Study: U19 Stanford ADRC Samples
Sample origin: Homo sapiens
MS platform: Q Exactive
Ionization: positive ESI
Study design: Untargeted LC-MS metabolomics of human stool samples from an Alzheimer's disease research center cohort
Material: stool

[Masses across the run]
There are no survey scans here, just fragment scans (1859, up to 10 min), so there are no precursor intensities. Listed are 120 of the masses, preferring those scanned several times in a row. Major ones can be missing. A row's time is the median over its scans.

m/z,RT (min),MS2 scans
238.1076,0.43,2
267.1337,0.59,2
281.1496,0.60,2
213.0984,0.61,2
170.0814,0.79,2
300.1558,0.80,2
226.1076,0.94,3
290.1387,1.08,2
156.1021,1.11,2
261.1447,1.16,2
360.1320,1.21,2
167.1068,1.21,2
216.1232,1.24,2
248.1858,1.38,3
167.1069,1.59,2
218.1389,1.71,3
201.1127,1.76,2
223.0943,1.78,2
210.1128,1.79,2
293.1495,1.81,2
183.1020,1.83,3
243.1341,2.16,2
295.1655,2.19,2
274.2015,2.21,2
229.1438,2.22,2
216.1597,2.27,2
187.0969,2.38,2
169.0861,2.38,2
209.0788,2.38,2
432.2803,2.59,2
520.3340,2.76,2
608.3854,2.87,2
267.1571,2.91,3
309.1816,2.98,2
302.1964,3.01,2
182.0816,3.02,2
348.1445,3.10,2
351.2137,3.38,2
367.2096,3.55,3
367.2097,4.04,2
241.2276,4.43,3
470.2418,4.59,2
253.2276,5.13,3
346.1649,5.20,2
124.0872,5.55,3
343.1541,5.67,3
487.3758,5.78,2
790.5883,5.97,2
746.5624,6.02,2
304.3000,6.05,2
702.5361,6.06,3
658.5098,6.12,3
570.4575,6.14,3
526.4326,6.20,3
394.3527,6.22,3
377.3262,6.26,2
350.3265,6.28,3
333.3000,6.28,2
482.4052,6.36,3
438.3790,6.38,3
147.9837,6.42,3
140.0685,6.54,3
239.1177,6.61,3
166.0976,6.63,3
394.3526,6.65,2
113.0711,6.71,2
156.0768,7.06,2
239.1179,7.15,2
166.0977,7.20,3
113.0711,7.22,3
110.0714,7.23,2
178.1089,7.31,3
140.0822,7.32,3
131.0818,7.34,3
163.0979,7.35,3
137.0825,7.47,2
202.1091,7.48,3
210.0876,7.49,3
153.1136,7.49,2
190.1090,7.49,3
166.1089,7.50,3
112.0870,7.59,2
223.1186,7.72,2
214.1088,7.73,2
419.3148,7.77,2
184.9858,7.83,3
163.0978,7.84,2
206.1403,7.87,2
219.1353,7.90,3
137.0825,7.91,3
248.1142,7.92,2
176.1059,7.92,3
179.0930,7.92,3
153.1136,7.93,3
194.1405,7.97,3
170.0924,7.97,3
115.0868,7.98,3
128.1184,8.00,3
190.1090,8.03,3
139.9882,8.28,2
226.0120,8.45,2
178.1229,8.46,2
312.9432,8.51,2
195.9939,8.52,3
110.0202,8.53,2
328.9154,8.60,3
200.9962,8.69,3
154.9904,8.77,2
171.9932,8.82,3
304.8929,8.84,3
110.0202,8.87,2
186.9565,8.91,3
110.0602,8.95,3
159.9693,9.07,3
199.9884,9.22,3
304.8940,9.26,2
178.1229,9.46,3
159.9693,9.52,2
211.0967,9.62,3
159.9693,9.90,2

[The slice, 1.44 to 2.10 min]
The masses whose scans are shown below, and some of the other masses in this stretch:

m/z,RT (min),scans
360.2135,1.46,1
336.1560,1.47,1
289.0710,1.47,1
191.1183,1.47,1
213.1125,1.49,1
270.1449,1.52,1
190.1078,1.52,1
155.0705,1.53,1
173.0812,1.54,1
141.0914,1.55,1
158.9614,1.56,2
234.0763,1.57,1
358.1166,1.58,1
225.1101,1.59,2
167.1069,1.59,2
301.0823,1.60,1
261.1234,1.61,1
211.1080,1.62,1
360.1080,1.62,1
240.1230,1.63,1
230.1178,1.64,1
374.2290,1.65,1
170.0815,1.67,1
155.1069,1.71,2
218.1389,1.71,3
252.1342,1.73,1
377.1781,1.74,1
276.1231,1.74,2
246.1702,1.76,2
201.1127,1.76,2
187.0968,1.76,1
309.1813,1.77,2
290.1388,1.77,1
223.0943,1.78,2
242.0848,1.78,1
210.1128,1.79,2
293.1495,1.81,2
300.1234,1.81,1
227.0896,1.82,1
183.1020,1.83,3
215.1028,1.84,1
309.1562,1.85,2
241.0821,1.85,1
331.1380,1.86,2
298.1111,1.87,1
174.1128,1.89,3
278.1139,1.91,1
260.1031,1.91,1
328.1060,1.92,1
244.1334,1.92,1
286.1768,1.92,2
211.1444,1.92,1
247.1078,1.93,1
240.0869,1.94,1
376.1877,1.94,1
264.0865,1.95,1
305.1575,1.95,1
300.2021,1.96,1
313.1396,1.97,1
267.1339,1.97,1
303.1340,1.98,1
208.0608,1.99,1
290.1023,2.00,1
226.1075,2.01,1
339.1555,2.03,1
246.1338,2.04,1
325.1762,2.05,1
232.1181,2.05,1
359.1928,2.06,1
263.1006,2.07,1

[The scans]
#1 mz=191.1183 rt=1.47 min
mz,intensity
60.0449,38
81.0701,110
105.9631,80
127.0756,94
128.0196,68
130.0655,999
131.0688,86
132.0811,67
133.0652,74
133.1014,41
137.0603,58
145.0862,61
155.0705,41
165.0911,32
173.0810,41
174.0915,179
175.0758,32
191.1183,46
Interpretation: Composition C11H15N2O+; not identified further. Estimated probability 0.95. Likely class: Indoles and derivatives.
Peaks: 191.1183 C11H15N2O+ (precursor) | 174.0915 C11H12NO+ (NH3 lost) | 133.1014 C10H13+ (CH2N2O lost) | 133.0652 C9H9O+ (C2H6N2 lost) | 132.0811 C9H10N+ (C2H5NO lost) | 130.0655 C9H8N+ (C2H7NO lost) | 81.0701 C6H9+

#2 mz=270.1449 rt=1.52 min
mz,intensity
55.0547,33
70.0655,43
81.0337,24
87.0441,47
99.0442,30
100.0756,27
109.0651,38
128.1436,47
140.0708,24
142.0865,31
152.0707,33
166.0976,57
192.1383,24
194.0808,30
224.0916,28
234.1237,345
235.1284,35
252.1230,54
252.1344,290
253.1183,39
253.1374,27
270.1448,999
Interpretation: Ion C12H20N3O4+, likely [M+H]+ of C12H19N3O4; structure open. Estimated probability 0.84.
Peaks: 270.1448 C12H20N3O4+ (precursor) | 253.1183 C12H17N2O4+ (NH3 lost) | 252.1344 C12H18N3O3+ (H2O lost) | 234.1237 C12H16N3O2+ (2 H2O lost) | 224.0916 C11H14NO4+ (CH6N2 lost) | 194.0808 C10H12NO3+ (C2H8N2O lost) | 166.0976 C8H12N3O+ | 152.0707 C8H10NO2+ | 142.0865 C7H12NO2+ | 140.0708 C7H10NO2+ | 128.1436 C8H18N+ | 109.0651 C7H9O+ | 100.0756 C5H10NO+ | 99.0442 C5H7O2+ | 87.0441 C4H7O2+ | 81.0337 C5H5O+ | 70.0655 C4H8N+ | 55.0547 C4H7+

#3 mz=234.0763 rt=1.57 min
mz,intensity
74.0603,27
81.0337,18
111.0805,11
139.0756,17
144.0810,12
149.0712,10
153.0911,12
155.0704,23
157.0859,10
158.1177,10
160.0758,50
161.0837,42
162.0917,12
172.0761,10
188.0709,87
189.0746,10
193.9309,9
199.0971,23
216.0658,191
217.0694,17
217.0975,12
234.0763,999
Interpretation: Ion C12H12NO4+, likely [M+H]+ of C12H11NO4; structure open. Estimated probability 0.84.
Peaks: 234.0763 C12H12NO4+ (precursor) | 216.0658 C12H10NO3+ (H2O lost) | 188.0709 C11H10NO2+ (CH2O2 lost) | 172.0761 C11H10NO+ (CH2O3 lost) | 162.0917 C10H12NO+ (C2O3 lost) | 161.0837 C10H11NO+• | 160.0758 C10H10NO+ (C2H2O3 lost) | 144.0810 C10H10N+ (C2H2O4 lost) | 81.0337 C5H5O+

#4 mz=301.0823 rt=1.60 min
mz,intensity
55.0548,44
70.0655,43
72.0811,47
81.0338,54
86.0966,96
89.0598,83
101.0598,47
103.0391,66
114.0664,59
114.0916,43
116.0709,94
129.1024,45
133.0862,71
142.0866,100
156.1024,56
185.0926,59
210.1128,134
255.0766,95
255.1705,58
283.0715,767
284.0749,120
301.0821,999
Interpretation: Ion C15H13N2O5+, likely [M+H]+ of C15H12N2O5; structure open. Estimated probability 0.91.
Structure candidates for C15H12N2O5 [M+H]+, most likely first: 0.43 CN(C)c1ccc2nc3c(C(=O)O)cc(=O)c(O)c-3oc2c1 | 0.57 other
Peaks: 301.0821 C15H13N2O5+ (precursor) | 283.0715 C15H11N2O4+ (H2O lost) | 255.0766 C14H11N2O3+ (CH2O2 lost) | 103.0391 C4H7O3+ | 81.0338 C5H5O+ | 55.0548 C4H7+

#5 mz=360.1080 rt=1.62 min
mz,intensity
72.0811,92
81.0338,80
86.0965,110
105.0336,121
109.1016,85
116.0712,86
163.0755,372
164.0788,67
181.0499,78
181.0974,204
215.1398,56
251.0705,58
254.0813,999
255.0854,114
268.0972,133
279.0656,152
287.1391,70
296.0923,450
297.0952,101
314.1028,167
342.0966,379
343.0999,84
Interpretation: Ion C18H18NO7+, likely [M+H]+ of C18H17NO7; structure open. Estimated probability 0.97.
Peaks: 314.1028 C17H16NO5+ (CH2O2 lost) | 296.0923 C17H14NO4+ (CH2O2 + H2O lost) | 279.0656 C17H11O4+ | 268.0972 C16H14NO3+ (C2H4O4 lost) | 254.0813 C15H12NO3+ | 251.0705 C16H11O3+ | 181.0499 C9H9O4+ | 163.0755 C10H11O2+ | 116.0712 C5H10NO2+ | 109.1016 C8H13+ | 105.0336 C7H5O+ | 81.0338 C5H5O+ | 72.0811 C4H10N+

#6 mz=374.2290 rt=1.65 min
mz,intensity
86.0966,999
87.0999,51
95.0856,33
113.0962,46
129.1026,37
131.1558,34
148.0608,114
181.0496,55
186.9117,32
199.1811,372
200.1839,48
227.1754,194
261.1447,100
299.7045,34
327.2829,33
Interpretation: Ion C17H32N3O6+, likely [M+H]+ of C17H31N3O6; structure open. Estimated probability 0.97.
Structure candidates for C17H31N3O6 [M+H]+, most likely first: 0.06 Ile-Ile-Glu, CCC(C)C(N)C(=O)NC(C(=O)NC(CCC(=O)O)C(=O)O)C(C)CC | 0.06 Leu-Leu-Glu, CC(C)CC(N)C(=O)NC(CC(C)C)C(=O)NC(CCC(=O)O)C(=O)O | 0.05 Ile-Leu-Glu, CCC(C)C(N)C(=O)NC(CC(C)C)C(=O)NC(CCC(=O)O)C(=O)O | 0.83 other
Peaks: 261.1447 C11H21N2O5+ | 227.1754 C12H23N2O2+ | 199.1811 C11H23N2O+ | 181.0496 C9H9O4+ | 148.0608 C5H10NO4+ | 113.0962 C7H13O+ | 86.0966 C5H12N+

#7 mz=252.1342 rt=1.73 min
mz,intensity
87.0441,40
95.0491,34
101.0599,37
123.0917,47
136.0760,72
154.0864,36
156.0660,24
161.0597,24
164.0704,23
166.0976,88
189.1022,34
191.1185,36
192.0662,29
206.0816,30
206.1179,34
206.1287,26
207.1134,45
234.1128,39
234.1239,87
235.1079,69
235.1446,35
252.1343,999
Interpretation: Ion C12H18N3O3+, likely [M+H]+ of C12H17N3O3; structure open. Estimated probability 0.72.
Peaks: 252.1343 C12H18N3O3+ (precursor) | 235.1079 C12H15N2O3+ (NH3 lost) | 234.1239 C12H16N3O2+ (H2O lost) | 207.1134 C11H15N2O2+ (CH3NO lost) | 206.1287 C11H16N3O+ (CH2O2 lost) | 206.0816 C11H12NO3+ (CH6N2 lost) | 192.0662 C10H10NO3+ (C2H8N2 lost) | 191.1185 C11H15N2O+ (CH3NO2 lost) | 189.1022 C11H13N2O+ (CH5NO2 lost) | 166.0976 C8H12N3O+ (C4H6O2 lost) | 164.0704 C9H10NO2+ (C3H8N2O lost) | 161.0597 C10H9O2+ (C2H9N3O lost) | 156.0660 C7H10NO3+ (C5H8N2 lost) | 154.0864 C8H12NO2+ (C4H6N2O lost) | 136.0760 C8H10NO+ | 123.0917 C7H11N2+ | 101.0599 C5H9O2+ | 95.0491 C6H7O+ | 87.0441 C4H7O2+

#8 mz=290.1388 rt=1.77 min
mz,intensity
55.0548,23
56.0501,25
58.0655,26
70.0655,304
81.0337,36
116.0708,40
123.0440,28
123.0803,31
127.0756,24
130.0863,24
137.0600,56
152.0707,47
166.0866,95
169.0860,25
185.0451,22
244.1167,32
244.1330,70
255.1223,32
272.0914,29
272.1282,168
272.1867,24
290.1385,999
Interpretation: Composition C16H20NO4+; not identified further. Estimated probability 0.99.
Peaks: 290.1385 C16H20NO4+ (precursor) | 272.1282 C16H18NO3+ (H2O lost) | 244.1330 C15H18NO2+ (CH2O2 lost) | 169.0860 C9H13O3+ | 166.0866 C9H12NO2+ | 152.0707 C8H10NO2+ | 137.0600 C8H9O2+ | 130.0863 C6H12NO2+ | 127.0756 C7H11O2+ | 123.0803 C8H11O+ | 123.0440 C7H7O2+ | 116.0708 C5H10NO2+ | 81.0337 C5H5O+ | 70.0655 C4H8N+ | 58.0655 C3H8N+ | 56.0501 C3H6N+ | 55.0548 C4H7+

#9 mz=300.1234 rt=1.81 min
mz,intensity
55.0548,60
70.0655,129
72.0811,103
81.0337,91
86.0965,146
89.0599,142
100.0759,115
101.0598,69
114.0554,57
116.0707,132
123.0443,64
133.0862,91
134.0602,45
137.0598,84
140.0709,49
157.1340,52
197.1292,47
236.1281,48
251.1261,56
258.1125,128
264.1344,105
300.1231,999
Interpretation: Ion C17H18NO4+, likely [M+H]+ of C17H17NO4; structure open. Estimated probability 0.76.
Structure candidates for C17H17NO4 [M+H]+, most likely first: 0.14 2,3,9,10-Tetrahydroxyberbine, Oc1cc2c(cc1O)C1Cc3ccc(O)c(O)c3CN1CC2 | 0.86 other
Peaks: 300.1231 C17H18NO4+ (precursor) | 258.1125 C15H16NO3+ (C2H2O lost) | 140.0709 C7H10NO2+ | 137.0598 C8H9O2+ | 134.0602 C8H8NO+ | 123.0443 C7H7O2+ | 116.0707 C5H10NO2+ | 114.0554 C5H8NO2+ | 101.0598 C5H9O2+ | 100.0759 C5H10NO+ | 86.0965 C5H12N+ | 81.0337 C5H5O+ | 72.0811 C4H10N+ | 70.0655 C4H8N+ | 55.0548 C4H7+

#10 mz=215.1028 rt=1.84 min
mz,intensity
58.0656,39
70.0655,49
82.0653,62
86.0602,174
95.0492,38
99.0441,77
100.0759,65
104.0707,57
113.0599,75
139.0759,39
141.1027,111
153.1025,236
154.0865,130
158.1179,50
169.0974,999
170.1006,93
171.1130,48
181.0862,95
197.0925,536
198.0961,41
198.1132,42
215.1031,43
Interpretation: Ion C9H15N2O4+, likely [M+H]+ of C9H14N2O4; structure open. Estimated probability 0.87.
Peaks: 215.1031 C9H15N2O4+ (precursor) | 197.0925 C9H13N2O3+ (H2O lost) | 171.1130 C8H15N2O2+ (CO2 lost) | 169.0974 C8H13N2O2+ (CH2O2 lost) | 154.0865 C8H12NO2+ (CH3NO2 lost) | 153.1025 C8H13N2O+ (CH2O3 lost) | 141.1027 C7H13N2O+ (C2H2O3 lost) | 113.0599 C6H9O2+ | 104.0707 C4H10NO2+ | 100.0759 C5H10NO+ | 99.0441 C5H7O2+ | 86.0602 C4H8NO+ | 82.0653 C5H8N+ | 70.0655 C4H8N+

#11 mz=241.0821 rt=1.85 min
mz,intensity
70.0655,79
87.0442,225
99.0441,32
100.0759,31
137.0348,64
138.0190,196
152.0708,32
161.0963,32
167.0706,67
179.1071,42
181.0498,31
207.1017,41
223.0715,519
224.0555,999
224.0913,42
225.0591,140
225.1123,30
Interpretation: Ion C10H13N2O5+, likely [M+H]+ of C10H12N2O5; structure open. Estimated probability 0.86.
Peaks: 224.0555 C10H10NO5+ (NH3 lost) | 223.0715 C10H11N2O4+ (H2O lost) | 167.0706 C9H11O3+ (CH2N2O2 lost) | 138.0190 C6H4NO3+ | 137.0348 C6H5N2O2+ | 87.0442 C4H7O2+ | 70.0655 C4H8N+

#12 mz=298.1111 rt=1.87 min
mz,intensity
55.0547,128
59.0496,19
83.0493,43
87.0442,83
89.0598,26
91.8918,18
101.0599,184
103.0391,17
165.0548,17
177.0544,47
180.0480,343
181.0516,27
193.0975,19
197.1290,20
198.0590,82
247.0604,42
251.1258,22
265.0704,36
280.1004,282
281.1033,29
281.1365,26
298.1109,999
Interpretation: Ion formula probably C14H20NO4S+. Estimated probability 0.76.
Peaks: 298.1109 C14H20NO4S+ (precursor) | 280.1004 C14H18NO3S+ (H2O lost) | 198.0590 C9H12NO2S+ | 180.0480 C9H10NOS+ | 177.0544 C10H9O3+ | 165.0548 C9H9O3+ | 103.0391 C4H7O3+ | 101.0599 C5H9O2+ | 87.0442 C4H7O2+ | 83.0493 C5H7O+ | 59.0496 C3H7O+ | 55.0547 C4H7+

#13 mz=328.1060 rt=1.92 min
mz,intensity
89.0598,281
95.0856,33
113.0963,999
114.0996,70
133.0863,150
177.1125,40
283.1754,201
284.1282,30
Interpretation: Fragments with one fitting formula: 133.0863 C6H13O3+, 113.0963 C7H13O+, 89.0598 C4H9O2+. Often a marker: 133.0863 (polyethylene glycol unit), 89.0598 (polyethylene glycol unit); isomers are possible. Formula candidates: C14H19ClN3O4+ 0.14.

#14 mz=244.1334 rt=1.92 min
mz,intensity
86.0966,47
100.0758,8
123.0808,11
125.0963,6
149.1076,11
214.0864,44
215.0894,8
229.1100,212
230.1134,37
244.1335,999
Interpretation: Ion C15H18NO2+, likely [M+H]+ of C15H17NO2; structure open. Estimated probability 0.86.
Structure candidates for C15H17NO2 [M+H]+, most likely first: 0.12 4-methoxy-N-(4-methoxyphenyl)-N-methylaniline, COc1ccc(N(C)c2ccc(OC)cc2)cc1 | 0.10 5,8-dimethoxy-1,2,3,4-tetrahydroacridine, COc1ccc(OC)c2nc3c(cc12)CCCC3 | 0.78 other
Peaks: 244.1335 C15H18NO2+ (precursor) | 229.1100 C14H15NO2+• | 214.0864 C13H12NO2+ (C2H6 lost) | 123.0808 C8H11O+ | 86.0966 C5H12N+

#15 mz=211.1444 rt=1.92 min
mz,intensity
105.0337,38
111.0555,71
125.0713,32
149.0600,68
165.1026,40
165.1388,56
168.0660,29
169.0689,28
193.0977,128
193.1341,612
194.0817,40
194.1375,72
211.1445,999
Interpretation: Composition C11H19N2O2+; not identified further. Estimated probability 1.00.
Peaks: 211.1445 C11H19N2O2+ (precursor) | 193.1341 C11H17N2O+ (H2O lost) | 165.1388 C10H17N2+ (CH2O2 lost) | 165.1026 C9H13N2O+ (C2H6O lost) | 125.0713 C6H9N2O+ (C5H10O lost) | 111.0555 C5H7N2O+ | 105.0337 C7H5O+

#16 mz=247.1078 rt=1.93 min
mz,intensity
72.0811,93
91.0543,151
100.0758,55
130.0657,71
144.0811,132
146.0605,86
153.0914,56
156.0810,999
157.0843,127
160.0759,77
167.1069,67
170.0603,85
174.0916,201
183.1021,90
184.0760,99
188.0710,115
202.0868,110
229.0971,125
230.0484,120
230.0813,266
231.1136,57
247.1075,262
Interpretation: Ion C13H15N2O3+, likely [M+H]+ of C13H14N2O3; structure open. Estimated probability 0.91.
Structure candidates for C13H14N2O3 [M+H]+, most likely first: 0.43 O=C(O)C1Cc2c([nH]c3ccccc23)C(CO)N1 | 0.04 2-amino-5-(1H-indol-3-yl)-4-oxopentanoic acid, NC(CC(=O)Cc1c[nH]c2ccccc12)C(=O)O | 0.53 other
Peaks: 247.1075 C13H15N2O3+ (precursor) | 230.0813 C13H12NO3+ (NH3 lost) | 229.0971 C13H13N2O2+ (H2O lost) | 202.0868 C12H12NO2+ (CH3NO lost) | 188.0710 C11H10NO2+ (C2H5NO lost) | 184.0760 C12H10NO+ (CH5NO2 lost) | 174.0916 C11H12NO+ (C2H3NO2 lost) | 170.0603 C11H8NO+ (C2H7NO2 lost) | 160.0759 C10H10NO+ (C3H5NO2 lost) | 156.0810 C11H10N+ (C2H5NO3 lost) | 153.0914 C9H13O2+ (C4H2N2O lost) | 146.0605 C9H8NO+ | 144.0811 C10H10N+ | 130.0657 C9H8N+ | 100.0758 C5H10NO+ | 91.0543 C7H7+ | 72.0811 C4H10N+

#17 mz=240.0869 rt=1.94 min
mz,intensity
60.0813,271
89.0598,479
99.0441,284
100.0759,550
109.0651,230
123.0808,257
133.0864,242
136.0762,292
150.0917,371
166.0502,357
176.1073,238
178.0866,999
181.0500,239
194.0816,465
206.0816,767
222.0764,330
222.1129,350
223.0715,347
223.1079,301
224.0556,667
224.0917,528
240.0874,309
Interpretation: Composition C11H14NO5+; not identified further. Estimated probability 1.00.
Peaks: 240.0874 C11H14NO5+ (precursor) | 224.0556 C10H10NO5+ (CH4 lost) | 222.0764 C11H12NO4+ (H2O lost) | 194.0816 C10H12NO3+ (CH2O2 lost) | 181.0500 C9H9O4+ (C2H5NO lost) | 178.0866 C10H12NO2+ (CH2O3 lost) | 166.0502 C8H8NO3+ (C3H6O2 lost) | 150.0917 C9H12NO+ (C2H2O4 lost) | 136.0762 C8H10NO+ | 123.0808 C8H11O+ | 109.0651 C7H9O+ | 100.0759 C5H10NO+ | 99.0441 C5H7O2+ | 89.0598 C4H9O2+ | 60.0813 C3H10N+

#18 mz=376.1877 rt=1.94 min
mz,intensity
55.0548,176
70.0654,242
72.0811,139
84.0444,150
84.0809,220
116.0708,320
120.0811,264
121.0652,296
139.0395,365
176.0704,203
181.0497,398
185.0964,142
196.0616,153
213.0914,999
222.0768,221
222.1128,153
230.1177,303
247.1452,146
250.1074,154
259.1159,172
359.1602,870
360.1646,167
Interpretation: Ion formula probably C19H26N3O5+. Estimated probability 0.58.
Structure candidates for C19H25N3O5 [M+H]+, most likely first: 0.38 NCc1cc(COc2ccc(CCNC(=O)CCC(N)C(=O)O)cc2)co1 | 0.62 other
Peaks: 359.1602 C19H23N2O5+ (NH3 lost) | 259.1159 C10H17N3O5+• | 250.1074 C13H16NO4+ | 247.1452 C14H19N2O2+ | 230.1177 C14H16NO2+ | 222.1128 C12H16NO3+ | 222.0768 C11H12NO4+ | 213.0914 C14H13O2+ | 196.0616 C9H10NO4+ | 185.0964 C13H13O+ | 181.0497 C9H9O4+ | 176.0704 C10H10NO2+ | 139.0395 C7H7O3+ | 121.0652 C8H9O+ | 120.0811 C8H10N+ | 116.0708 C5H10NO2+ | 84.0809 C5H10N+ | 84.0444 C4H6NO+ | 72.0811 C4H10N+ | 70.0654 C4H8N+ | 55.0548 C4H7+

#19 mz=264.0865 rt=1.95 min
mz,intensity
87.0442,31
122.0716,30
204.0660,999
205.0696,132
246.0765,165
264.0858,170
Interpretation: Ion C13H14NO5+, likely [M+H]+ of C13H13NO5; structure open. Estimated probability 0.71.
Peaks: 264.0858 C13H14NO5+ (precursor) | 246.0765 C13H12NO4+ (H2O lost) | 204.0660 C11H10NO3+ (C2H4O2 lost)

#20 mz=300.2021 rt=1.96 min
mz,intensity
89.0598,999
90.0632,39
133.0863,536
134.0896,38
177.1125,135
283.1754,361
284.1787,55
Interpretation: C12H26O7, seen as [M+NH4]+; assigned to Hexaethylene glycol, OCCOCCOCCOCCOCCOCCO. Estimated probability 0.94.
Structure candidates for C12H26O7 [M+NH4]+, most likely first: 0.94 Hexaethylene glycol, OCCOCCOCCOCCOCCOCCO | 0.06 other
Peaks: 283.1754 C12H27O7+ (NH3 lost) | 133.0863 C6H13O3+ (*CCOCCOCCO) | 89.0598 C4H9O2+ (*CCOCCO)

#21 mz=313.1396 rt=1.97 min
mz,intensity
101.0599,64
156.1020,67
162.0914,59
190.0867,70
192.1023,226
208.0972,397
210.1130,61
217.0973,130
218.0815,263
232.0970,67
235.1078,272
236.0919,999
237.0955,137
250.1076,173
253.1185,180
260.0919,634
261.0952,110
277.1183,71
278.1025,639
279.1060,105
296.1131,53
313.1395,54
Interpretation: Ion C14H21N2O6+, likely [M+H]+ of C14H20N2O6; structure open. Estimated probability 0.85.
Peaks: 313.1395 C14H21N2O6+ (precursor) | 296.1131 C14H18NO6+ (NH3 lost) | 278.1025 C14H16NO5+ (H2O + NH3 lost) | 277.1183 C14H17N2O4+ (2 H2O lost) | 260.0919 C14H14NO4+ (2 H2O + NH3 lost) | 253.1185 C12H17N2O4+ (C2H4O2 lost) | 250.1076 C13H16NO4+ (CH5NO2 lost) | 236.0919 C12H14NO4+ (C2H7NO2 lost) | 235.1078 C12H15N2O3+ (C2H6O3 lost) | 232.0970 C13H14NO3+ | 218.0815 C12H12NO3+ | 217.0973 C12H13N2O2+ | 210.1130 C11H16NO3+ | 208.0972 C11H14NO3+ | 192.1023 C11H14NO2+ | 190.0867 C11H12NO2+ | 162.0914 C10H12NO+ | 156.1020 C8H14NO2+ | 101.0599 C5H9O2+

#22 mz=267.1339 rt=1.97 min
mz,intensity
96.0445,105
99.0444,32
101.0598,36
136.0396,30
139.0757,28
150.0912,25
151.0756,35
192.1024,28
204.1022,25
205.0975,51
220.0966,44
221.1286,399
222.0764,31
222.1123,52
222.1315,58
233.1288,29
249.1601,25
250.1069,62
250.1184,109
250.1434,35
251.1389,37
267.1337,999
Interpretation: Ion C13H19N2O4+, likely [M+H]+ of C13H18N2O4; structure open. Estimated probability 0.82.
Peaks: 267.1337 C13H19N2O4+ (precursor) | 250.1069 C13H16NO4+ (NH3 lost) | 222.1123 C12H16NO3+ (CH3NO lost) | 222.0764 C11H12NO4+ (C2H7N lost) | 221.1286 C12H17N2O2+ (CH2O2 lost) | 220.0966 C12H14NO3+ (CH5NO lost) | 205.0975 C11H13N2O2+ (C2H6O2 lost) | 204.1022 C12H14NO2+ (CH5NO2 lost) | 192.1024 C11H14NO2+ (C2H5NO2 lost) | 151.0756 C9H11O2+ | 150.0912 C9H12NO+ | 139.0757 C8H11O2+ | 136.0396 C7H6NO2+ | 101.0598 C5H9O2+ | 99.0444 C5H7O2+ | 96.0445 C5H6NO+

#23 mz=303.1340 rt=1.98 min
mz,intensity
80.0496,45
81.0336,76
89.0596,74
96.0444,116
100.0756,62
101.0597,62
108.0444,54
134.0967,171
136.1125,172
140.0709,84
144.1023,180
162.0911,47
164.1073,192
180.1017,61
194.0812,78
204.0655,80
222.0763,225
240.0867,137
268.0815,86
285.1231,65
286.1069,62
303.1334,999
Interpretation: Level 4: C16H18N2O4 | [M+H]+.
Peaks: 303.1334 C16H19N2O4+ (precursor) | 286.1069 C16H16NO4+ (NH3 lost) | 285.1231 C16H17N2O3+ (H2O lost) | 222.0763 C11H12NO4+ (C5H7N lost) | 204.0655 C11H10NO3+ (C5H9NO lost) | 194.0812 C10H12NO3+ | 180.1017 C10H14NO2+ | 164.1073 C10H14NO+ | 162.0911 C10H12NO+ | 144.1023 C7H14NO2+ | 140.0709 C7H10NO2+ | 136.1125 C9H14N+ | 134.0967 C9H12N+ | 108.0444 C6H6NO+ | 101.0597 C5H9O2+ | 100.0756 C5H10NO+ | 96.0444 C5H6NO+ | 81.0336 C5H5O+ | 80.0496 C5H6N+

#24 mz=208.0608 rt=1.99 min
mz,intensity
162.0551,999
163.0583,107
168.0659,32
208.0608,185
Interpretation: Ion C10H10NO4+, likely [M+H]+ of C10H9NO4; structure open. Estimated probability 0.91.
Peaks: 208.0608 C10H10NO4+ (precursor) | 162.0551 C9H8NO2+ (CH2O2 lost)

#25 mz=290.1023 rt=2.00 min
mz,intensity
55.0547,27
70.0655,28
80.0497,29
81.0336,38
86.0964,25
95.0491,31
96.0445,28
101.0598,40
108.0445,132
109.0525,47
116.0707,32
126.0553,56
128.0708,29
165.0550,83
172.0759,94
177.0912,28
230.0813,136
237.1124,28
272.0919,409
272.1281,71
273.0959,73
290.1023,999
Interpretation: Composition C15H16NO5+; not identified further. Estimated probability 0.97.
Peaks: 290.1023 C15H16NO5+ (precursor) | 272.0919 C15H14NO4+ (H2O lost) | 230.0813 C13H12NO3+ (C2H4O2 lost) | 177.0912 C11H13O2+ | 172.0759 C11H10NO+ | 165.0550 C9H9O3+ | 128.0708 C6H10NO2+ | 126.0553 C6H8NO2+ | 116.0707 C5H10NO2+ | 109.0525 C6H7NO+• | 108.0445 C6H6NO+ | 101.0598 C5H9O2+ | 96.0445 C5H6NO+ | 95.0491 C6H7O+ | 81.0336 C5H5O+ | 80.0497 C5H6N+ | 70.0655 C4H8N+ | 55.0547 C4H7+

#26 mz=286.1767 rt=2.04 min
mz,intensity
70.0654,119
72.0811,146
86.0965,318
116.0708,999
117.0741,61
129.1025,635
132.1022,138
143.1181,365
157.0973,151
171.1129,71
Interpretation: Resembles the [M+H]+ spectrum of Leucylproline (CC(C)CC(N)C(=O)N1CCCC1C(=O)O, m/z 229.1547); the precursor differs by +C2H3NO. 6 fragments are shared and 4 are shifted. Likely C13H23N3O4, observed as [M+H]+. The formula is firmer than the structure.
Peaks: 143.1181 C7H15N2O+ | 132.1022 C6H14NO2+ | 129.1025 C6H13N2O+ | 116.0708 C5H10NO2+ | 86.0965 C5H12N+ | 72.0811 C4H10N+ | 70.0654 C4H8N+

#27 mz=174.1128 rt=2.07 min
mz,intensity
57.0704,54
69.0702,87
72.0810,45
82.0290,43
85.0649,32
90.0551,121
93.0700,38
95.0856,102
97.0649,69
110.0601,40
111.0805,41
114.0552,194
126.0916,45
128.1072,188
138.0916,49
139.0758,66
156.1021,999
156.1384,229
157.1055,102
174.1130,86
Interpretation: Ion C8H16NO3+, likely [M+H]+ of C8H15NO3; structure open. Estimated probability 0.92.
Peaks: 174.1130 C8H16NO3+ (precursor) | 156.1021 C8H14NO2+ (H2O lost) | 139.0758 C8H11O2+ (H2O + NH3 lost) | 138.0916 C8H12NO+ (2 H2O lost) | 128.1072 C7H14NO+ (CH2O2 lost) | 126.0916 C7H12NO+ (CH4O2 lost) | 114.0552 C5H8NO2+ (C3H8O lost) | 111.0805 C7H11O+ (CH5NO2 lost) | 97.0649 C6H9O+ (C2H7NO2 lost) | 95.0856 C7H11+ (CH5NO3 lost) | 90.0551 C3H8NO2+ (C5H8O lost) | 82.0290 C4H4NO+ | 72.0810 C4H10N+ | 69.0702 C5H9+ | 57.0704 C4H9+

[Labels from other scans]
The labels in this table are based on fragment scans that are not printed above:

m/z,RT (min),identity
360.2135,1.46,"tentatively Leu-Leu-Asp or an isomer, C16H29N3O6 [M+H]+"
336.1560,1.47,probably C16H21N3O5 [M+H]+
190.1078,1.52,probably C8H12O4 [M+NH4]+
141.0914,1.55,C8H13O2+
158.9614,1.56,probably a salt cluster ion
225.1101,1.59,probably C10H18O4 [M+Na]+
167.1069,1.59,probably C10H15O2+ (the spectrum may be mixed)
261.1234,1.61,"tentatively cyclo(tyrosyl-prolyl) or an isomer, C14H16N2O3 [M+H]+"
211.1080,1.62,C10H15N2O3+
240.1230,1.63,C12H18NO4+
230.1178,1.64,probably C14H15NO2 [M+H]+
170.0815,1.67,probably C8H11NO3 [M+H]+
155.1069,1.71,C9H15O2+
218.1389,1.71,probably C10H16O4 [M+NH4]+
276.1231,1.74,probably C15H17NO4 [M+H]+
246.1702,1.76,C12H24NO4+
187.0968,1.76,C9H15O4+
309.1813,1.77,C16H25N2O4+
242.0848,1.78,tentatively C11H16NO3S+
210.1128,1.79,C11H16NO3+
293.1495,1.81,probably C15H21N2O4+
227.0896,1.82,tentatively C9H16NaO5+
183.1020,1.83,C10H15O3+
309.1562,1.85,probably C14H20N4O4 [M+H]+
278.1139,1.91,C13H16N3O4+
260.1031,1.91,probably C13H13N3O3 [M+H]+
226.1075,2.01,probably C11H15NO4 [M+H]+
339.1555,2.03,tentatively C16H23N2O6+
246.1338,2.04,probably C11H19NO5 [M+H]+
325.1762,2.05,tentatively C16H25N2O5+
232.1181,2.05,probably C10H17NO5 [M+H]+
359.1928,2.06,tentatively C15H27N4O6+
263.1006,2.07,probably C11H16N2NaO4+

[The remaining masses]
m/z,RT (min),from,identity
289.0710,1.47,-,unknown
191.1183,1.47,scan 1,C11H15N2O+
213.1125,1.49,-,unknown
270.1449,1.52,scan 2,probably C12H19N3O4 [M+H]+
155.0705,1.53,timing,probably [M+H-H2O]+ of the molecule that gives 190.1078 (C8H12O4)
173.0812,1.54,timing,probably [M+H]+ of the molecule that gives 190.1078 (C8H12O4)
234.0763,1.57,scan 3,probably C12H11NO4 [M+H]+
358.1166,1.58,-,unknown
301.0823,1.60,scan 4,probably C15H12N2O5 [M+H]+
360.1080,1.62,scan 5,probably C18H17NO7 [M+H]+
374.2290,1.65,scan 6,probably C17H31N3O6 [M+H]+
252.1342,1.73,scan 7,probably C12H17N3O3 [M+H]+
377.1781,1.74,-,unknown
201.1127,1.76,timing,probably [M+H]+ of the molecule that gives 218.1389 (C10H16O4)
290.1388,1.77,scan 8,C16H20NO4+
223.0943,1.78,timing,probably [M+Na]+ of the molecule that gives 218.1389 (C10H16O4)
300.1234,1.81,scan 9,probably C17H17NO4 [M+H]+
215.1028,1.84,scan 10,probably C9H14N2O4 [M+H]+
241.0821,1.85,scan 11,probably C10H12N2O5 [M+H]+
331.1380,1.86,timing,probably [M+Na]+ of the molecule that gives 309.1562 (C14H20N4O4)
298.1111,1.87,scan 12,tentatively C14H20NO4S+
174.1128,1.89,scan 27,probably C8H15NO3 [M+H]+
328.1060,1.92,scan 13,unknown
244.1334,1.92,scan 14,probably C15H17NO2 [M+H]+
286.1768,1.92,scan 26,probably C13H23N3O4 [M+H]+
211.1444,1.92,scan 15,C11H19N2O2+
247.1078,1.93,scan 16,probably C13H14N2O3 [M+H]+
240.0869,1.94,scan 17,C11H14NO5+
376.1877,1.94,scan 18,tentatively C19H26N3O5+
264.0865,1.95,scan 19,probably C13H13NO5 [M+H]+
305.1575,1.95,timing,"probably [M+Na]+ of the molecule that gives 300.2021 (Hexaethylene glycol), usually a lab contaminant"
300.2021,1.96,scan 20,"Hexaethylene glycol, C12H26O7 [M+NH4]+, usually a lab contaminant"
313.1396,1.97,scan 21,probably C14H20N2O6 [M+H]+
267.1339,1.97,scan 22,probably C13H18N2O4 [M+H]+
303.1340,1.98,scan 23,probably C16H18N2O4 [M+H]+
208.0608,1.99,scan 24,probably C10H9NO4 [M+H]+
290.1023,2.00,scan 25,C15H16NO5+

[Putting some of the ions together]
- At 1.52 min, 3 masses probably come from one molecule, C8H12O4: 190.1078 [M+NH4]+, 173.0812 [M+H]+ and 155.0705 [M+H-H2O]+.
- At 1.71 min, 3 masses probably come from one molecule, C10H16O4: 218.1389 [M+NH4]+, 201.1127 [M+H]+ and 223.0943 [M+Na]+.
- At 1.85 min, 2 masses probably come from one molecule, C14H20N4O4: 309.1562 [M+H]+ and 331.1380 [M+Na]+.
- At 1.96 min, 2 masses probably come from one molecule, Hexaethylene glycol (C12H26O7), usually a lab contaminant: 300.2021 [M+NH4]+ and 305.1575 [M+Na]+.